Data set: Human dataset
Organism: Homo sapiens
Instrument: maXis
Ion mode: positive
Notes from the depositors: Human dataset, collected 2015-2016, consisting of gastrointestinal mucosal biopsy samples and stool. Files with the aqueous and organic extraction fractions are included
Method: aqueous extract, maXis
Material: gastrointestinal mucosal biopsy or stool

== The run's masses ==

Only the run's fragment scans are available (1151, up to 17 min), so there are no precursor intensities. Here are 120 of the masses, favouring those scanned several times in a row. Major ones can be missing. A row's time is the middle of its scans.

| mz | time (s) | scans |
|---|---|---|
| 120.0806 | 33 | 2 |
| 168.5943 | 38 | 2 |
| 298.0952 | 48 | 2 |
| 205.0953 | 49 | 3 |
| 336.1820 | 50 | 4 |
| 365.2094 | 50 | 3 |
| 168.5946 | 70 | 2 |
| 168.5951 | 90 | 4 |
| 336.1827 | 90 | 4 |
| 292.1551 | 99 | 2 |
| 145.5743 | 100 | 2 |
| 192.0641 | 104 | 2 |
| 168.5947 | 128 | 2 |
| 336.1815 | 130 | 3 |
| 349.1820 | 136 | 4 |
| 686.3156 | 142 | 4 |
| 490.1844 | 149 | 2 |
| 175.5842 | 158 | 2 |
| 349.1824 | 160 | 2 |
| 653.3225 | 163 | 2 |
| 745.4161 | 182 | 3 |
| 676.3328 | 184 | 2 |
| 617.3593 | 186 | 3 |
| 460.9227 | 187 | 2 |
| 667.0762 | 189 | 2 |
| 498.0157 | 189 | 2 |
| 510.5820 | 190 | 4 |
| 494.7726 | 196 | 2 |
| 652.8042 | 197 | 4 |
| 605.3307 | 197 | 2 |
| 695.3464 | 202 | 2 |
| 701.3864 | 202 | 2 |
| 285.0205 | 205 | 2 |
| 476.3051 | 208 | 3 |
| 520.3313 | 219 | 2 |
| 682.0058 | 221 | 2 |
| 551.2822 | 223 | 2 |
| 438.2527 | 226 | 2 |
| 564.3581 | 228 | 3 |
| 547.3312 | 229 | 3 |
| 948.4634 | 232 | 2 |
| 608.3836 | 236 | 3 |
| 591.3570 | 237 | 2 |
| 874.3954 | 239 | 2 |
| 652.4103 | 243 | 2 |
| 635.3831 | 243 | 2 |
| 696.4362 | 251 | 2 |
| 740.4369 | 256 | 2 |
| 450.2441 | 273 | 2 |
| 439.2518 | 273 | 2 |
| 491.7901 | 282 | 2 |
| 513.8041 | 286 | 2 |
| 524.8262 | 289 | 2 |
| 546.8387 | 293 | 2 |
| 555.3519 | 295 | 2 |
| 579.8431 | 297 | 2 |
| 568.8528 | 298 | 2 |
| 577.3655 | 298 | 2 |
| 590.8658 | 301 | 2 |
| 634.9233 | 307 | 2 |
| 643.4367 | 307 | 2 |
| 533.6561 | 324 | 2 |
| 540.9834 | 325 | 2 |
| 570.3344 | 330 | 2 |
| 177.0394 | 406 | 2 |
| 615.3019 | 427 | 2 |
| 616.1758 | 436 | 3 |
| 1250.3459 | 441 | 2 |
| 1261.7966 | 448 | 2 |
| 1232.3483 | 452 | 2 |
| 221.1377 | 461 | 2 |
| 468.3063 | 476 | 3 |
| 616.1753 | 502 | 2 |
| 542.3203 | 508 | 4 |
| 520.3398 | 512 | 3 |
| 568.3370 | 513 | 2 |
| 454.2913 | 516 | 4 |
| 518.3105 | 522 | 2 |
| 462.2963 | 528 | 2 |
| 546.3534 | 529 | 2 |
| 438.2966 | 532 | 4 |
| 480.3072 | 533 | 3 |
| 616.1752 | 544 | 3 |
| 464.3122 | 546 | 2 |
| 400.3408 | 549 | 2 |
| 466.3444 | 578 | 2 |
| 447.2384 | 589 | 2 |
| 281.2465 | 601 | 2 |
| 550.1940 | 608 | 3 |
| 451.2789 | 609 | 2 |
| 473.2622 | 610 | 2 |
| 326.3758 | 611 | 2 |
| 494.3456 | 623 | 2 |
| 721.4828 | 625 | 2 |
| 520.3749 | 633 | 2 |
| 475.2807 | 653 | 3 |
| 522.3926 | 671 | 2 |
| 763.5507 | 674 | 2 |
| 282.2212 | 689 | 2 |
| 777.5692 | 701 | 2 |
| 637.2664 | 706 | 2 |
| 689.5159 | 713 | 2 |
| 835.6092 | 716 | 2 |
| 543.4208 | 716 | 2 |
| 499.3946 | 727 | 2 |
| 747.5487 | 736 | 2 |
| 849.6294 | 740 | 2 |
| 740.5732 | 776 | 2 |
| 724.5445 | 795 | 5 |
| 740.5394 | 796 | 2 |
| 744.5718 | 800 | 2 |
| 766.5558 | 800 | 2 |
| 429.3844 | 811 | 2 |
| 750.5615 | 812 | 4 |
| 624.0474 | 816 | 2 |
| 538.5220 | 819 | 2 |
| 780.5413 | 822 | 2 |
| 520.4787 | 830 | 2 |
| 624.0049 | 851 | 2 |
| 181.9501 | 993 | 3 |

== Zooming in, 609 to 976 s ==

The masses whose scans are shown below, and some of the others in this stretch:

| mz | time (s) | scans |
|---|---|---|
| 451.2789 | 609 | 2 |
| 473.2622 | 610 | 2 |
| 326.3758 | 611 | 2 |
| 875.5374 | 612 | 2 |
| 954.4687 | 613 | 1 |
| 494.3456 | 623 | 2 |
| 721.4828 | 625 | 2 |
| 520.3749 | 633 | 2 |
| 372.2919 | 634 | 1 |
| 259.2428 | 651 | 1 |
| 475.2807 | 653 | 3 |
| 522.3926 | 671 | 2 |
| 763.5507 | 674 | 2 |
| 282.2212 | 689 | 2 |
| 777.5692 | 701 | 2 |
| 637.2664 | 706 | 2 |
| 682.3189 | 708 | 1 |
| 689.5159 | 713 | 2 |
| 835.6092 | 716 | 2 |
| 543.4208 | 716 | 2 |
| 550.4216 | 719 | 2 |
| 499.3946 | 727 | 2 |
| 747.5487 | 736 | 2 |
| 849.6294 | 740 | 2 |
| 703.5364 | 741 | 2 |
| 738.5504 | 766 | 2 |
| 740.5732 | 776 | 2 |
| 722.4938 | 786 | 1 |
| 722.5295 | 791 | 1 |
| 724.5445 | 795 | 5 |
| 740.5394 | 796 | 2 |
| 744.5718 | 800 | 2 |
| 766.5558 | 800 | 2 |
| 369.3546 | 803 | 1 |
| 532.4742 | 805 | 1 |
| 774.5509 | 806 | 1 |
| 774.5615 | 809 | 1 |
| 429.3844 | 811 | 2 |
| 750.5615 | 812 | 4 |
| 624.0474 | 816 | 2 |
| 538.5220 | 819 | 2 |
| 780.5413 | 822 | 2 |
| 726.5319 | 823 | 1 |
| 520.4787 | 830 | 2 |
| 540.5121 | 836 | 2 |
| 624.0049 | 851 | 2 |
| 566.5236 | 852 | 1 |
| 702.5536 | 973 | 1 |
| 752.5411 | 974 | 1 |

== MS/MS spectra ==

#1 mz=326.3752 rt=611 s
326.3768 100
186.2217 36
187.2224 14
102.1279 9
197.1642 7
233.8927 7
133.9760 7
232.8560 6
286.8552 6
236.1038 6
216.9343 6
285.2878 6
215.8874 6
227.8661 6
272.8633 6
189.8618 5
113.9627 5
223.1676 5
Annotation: The ion is C22H48N+. This scan alone may not settle the call.

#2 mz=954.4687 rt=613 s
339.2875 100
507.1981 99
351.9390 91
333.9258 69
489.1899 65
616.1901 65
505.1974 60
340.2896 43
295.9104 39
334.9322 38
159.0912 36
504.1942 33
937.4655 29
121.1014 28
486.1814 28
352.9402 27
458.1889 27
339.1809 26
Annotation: Fragments with one fitting formula: 121.1014 C9H13+. Formula: undetermined. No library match.

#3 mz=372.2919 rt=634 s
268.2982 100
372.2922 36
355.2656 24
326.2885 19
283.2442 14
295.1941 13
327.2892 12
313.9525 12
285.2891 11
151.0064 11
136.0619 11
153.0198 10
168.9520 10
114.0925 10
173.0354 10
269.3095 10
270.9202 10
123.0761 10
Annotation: Tentative composition C21H42NO2S+. Estimated probability 0.50.
Annotated peaks:
372.2922: C21H42NO2S+ precursor
355.2656: C21H39O2S+
326.2885: C20H40NS+
283.2442: C18H35S+
268.2982: C18H38N+
Chance of each structure for C21H41NO2S [M+H]+:
0.20 2-(octadec-9-enylamino)-3-sulfanylpropanoic acid, CCCCCCCCC=CCCCCCCCCNC(CS)C(=O)O
0.80 something else

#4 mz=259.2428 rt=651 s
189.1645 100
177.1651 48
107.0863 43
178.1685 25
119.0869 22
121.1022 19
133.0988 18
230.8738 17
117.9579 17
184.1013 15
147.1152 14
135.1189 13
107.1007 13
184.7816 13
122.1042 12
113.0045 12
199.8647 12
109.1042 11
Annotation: Fragments with one fitting formula: 121.1022 C9H13+, 107.0863 C8H11+. Formula: undetermined. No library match.

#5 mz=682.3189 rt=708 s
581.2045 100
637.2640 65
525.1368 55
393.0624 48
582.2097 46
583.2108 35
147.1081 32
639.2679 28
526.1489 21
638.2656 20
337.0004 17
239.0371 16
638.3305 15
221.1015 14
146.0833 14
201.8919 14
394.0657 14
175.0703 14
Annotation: Mass differences fit CO2 to 638.3305, C2H7N to 637.2640. Formula: undetermined. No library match.

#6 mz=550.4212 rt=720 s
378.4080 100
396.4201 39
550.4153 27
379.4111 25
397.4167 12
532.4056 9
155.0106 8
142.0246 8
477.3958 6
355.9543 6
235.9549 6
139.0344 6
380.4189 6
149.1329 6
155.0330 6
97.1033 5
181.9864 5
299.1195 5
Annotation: Likely the lipid LPE O-24:1 (C29H60NO6P, [M+H]+). Estimated probability 0.76.
Annotated peaks:
550.4153: C29H61NO6P+ precursor
396.4201: C26H54NO+
378.4080: C26H52N+
155.0106: C3H8O5P+
149.1329: C11H17+
142.0246: C2H9NO4P+

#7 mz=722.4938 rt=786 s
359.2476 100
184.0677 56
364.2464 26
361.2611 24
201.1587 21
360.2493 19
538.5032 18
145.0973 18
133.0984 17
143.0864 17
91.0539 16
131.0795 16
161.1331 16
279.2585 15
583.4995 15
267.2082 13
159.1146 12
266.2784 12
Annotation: Fragments with one fitting formula: 161.1331 C12H17+, 91.0539 C7H7+. Commonly read as 91.0539 (benzyl or tropylium), though other structures fit. Formula: undetermined. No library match.

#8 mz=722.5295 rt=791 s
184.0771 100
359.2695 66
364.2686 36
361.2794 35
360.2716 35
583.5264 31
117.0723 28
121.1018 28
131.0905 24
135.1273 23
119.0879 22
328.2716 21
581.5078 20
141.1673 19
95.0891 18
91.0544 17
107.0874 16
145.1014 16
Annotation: Mass differences fit C2H8NO4P to 581.5078. Fragments with one fitting formula: 145.1014 C11H13+, 121.1018 C9H13+, 91.0544 C7H7+. Commonly read as 91.0544 (benzyl or tropylium), though other structures fit. Formula: undetermined. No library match.

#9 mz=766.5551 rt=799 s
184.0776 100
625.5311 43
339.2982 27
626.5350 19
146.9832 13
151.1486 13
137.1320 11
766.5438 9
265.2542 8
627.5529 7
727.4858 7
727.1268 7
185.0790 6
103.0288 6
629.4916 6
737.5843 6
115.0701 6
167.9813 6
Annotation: Tentative composition C40H81NO10P+. Some main peaks are unassigned, so the spectrum may be mixed.

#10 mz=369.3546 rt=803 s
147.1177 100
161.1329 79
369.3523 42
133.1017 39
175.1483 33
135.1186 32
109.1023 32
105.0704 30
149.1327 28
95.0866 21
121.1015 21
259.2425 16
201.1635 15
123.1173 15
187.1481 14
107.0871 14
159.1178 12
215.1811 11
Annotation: Ion C27H45+, likely [M+H-2H2O]+ of C27H48O2; structure open. Estimated probability 0.83.
Annotated peaks:
369.3523: C27H45+ precursor
259.2425: C19H31+
201.1635: C15H21+
187.1481: C14H19+
175.1483: C13H19+
161.1329: C12H17+
149.1327: C11H17+
147.1177: C11H15+
133.1017: C10H13+
123.1173: C9H15+
121.1015: C9H13+
105.0704: C8H9+
95.0866: C7H11+
Chance of each structure for C27H48O2 [M+H-2H2O]+:
0.13 5-beta-cholestan-3-beta,6-beta-diol, CC(C)CCCC(C)C1CCC2C3CC(O)C4CC(O)CCC4(C)C3CCC12C
0.06 CC(C)CCCC(C)C1CCC2C3CCC4CC(O)CC(O)C4(C)C3CCC12C
0.05 5beta-cholestane-3alpha,7alpha-diol, CC(C)CCCC(C)C1CCC2C3C(O)CC4CC(O)CCC4(C)C3CCC12C
0.05 5alpha-Hydroxycholesterol, CC(C)CCCC(C)C1CCC2C3CCC4(O)CC(O)CCC4(C)C3CCC12C
0.71 something else

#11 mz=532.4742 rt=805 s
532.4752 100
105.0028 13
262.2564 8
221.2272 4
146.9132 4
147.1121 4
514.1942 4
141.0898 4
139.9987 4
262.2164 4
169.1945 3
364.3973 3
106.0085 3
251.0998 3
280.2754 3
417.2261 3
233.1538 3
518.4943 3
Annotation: Fragments with one fitting formula: 169.1945 C12H25+. Formula: undetermined. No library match.

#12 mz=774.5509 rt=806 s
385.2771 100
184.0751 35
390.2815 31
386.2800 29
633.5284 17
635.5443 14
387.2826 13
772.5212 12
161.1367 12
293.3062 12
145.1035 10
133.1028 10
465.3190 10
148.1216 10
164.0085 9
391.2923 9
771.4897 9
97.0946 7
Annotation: Mass differences fit C2H8NO4P to 633.5284. Formula: undetermined. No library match.

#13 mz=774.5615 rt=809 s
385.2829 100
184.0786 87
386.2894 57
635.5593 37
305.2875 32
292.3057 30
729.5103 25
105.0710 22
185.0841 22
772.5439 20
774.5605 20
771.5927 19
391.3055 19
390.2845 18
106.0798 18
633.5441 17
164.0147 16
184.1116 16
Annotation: Tentative composition C42H81NO9P+. Estimated probability 0.56.
Annotated peaks:
774.5605: C42H81NO9P+ precursor
729.5103: C40H74O9P+
635.5593: C40H75O5+
633.5441: C40H73O5+
391.3055: C21H43O6+
390.2845: C20H40NO6+
386.2894: C21H40NO5+
385.2829: C22H42O3P+
184.1116: C13H14N+

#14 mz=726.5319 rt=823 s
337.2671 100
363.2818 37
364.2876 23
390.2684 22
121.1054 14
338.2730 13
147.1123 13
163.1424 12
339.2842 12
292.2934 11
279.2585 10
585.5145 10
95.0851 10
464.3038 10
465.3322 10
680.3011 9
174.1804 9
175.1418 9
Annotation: Mass differences fit C2H8NO4P to 585.5145. Fragments with one fitting formula: 163.1424 C7H19N2O2+, 95.0851 C7H11+. Formula: undetermined. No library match.

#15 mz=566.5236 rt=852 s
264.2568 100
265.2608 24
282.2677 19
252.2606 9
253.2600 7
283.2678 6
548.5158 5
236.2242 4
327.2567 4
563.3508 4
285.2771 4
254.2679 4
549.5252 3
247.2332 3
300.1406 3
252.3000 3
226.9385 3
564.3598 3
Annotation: Formula candidates: C34H68N3O3+ 0.09. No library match.

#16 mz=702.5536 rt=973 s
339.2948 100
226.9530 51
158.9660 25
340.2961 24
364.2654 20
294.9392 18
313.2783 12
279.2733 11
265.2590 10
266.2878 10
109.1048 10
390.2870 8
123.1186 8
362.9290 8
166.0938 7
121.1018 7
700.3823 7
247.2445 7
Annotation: Tentative composition C39H76NO9+. This spectrum alone may not be enough to confirm it.

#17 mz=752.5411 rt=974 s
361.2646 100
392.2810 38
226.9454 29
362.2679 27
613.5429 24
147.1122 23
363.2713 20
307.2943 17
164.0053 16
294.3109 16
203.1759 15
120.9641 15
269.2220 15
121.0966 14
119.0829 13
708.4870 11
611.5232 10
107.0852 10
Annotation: Mass differences fit C2H8NO4P to 611.5232. Fragments with one fitting formula: 107.0852 C8H11+. Formula: undetermined. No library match.

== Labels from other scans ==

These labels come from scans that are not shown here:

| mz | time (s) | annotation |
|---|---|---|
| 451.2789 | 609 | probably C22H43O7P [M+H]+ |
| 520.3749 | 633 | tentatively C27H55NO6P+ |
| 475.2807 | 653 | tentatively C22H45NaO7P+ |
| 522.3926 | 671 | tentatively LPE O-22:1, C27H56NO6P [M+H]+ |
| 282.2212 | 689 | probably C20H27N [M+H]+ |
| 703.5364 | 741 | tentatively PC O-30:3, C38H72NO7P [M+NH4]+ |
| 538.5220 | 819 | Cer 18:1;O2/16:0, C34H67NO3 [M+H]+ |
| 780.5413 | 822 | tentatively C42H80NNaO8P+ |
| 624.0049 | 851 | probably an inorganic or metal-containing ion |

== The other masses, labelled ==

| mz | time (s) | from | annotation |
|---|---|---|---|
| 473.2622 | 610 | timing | probably [M+Na]+ of the molecule that gives 451.2789 (C22H43O7P) |
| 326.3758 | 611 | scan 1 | probably C22H48N+ |
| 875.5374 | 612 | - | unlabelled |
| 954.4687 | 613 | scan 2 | unlabelled |
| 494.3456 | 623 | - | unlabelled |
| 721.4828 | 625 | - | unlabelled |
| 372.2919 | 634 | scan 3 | tentatively C21H42NO2S+ |
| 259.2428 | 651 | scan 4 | unlabelled |
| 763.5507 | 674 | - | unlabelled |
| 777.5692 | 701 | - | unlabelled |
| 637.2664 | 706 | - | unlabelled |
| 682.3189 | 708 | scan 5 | unlabelled |
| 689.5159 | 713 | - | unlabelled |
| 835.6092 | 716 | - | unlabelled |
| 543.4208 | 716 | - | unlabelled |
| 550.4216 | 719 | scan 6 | likely LPE O-24:1, C29H60NO6P [M+H]+ |
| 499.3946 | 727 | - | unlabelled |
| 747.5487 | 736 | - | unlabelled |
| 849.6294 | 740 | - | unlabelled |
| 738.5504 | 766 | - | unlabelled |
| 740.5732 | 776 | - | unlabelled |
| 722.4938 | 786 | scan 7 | unlabelled |
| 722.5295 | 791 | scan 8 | unlabelled |
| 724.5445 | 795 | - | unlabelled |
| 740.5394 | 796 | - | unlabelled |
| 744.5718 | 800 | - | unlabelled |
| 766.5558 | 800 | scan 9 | tentatively C40H81NO10P+ (the spectrum may be mixed) |
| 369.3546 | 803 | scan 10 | probably C27H48O2 [M+H-2H2O]+ |
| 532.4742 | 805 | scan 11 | unlabelled |
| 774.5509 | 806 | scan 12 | unlabelled |
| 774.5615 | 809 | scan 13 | tentatively C42H81NO9P+ |
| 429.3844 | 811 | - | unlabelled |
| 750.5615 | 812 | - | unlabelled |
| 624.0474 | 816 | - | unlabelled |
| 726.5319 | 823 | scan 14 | unlabelled |
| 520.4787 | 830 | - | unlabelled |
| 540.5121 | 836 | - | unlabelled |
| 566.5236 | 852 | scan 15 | unlabelled |
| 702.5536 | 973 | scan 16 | tentatively C39H76NO9+ |
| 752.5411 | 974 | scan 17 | unlabelled |

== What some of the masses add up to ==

- At 609 s, 2 masses probably come from one molecule, C22H43O7P: 451.2789 [M+H]+ and 473.2622 [M+Na]+.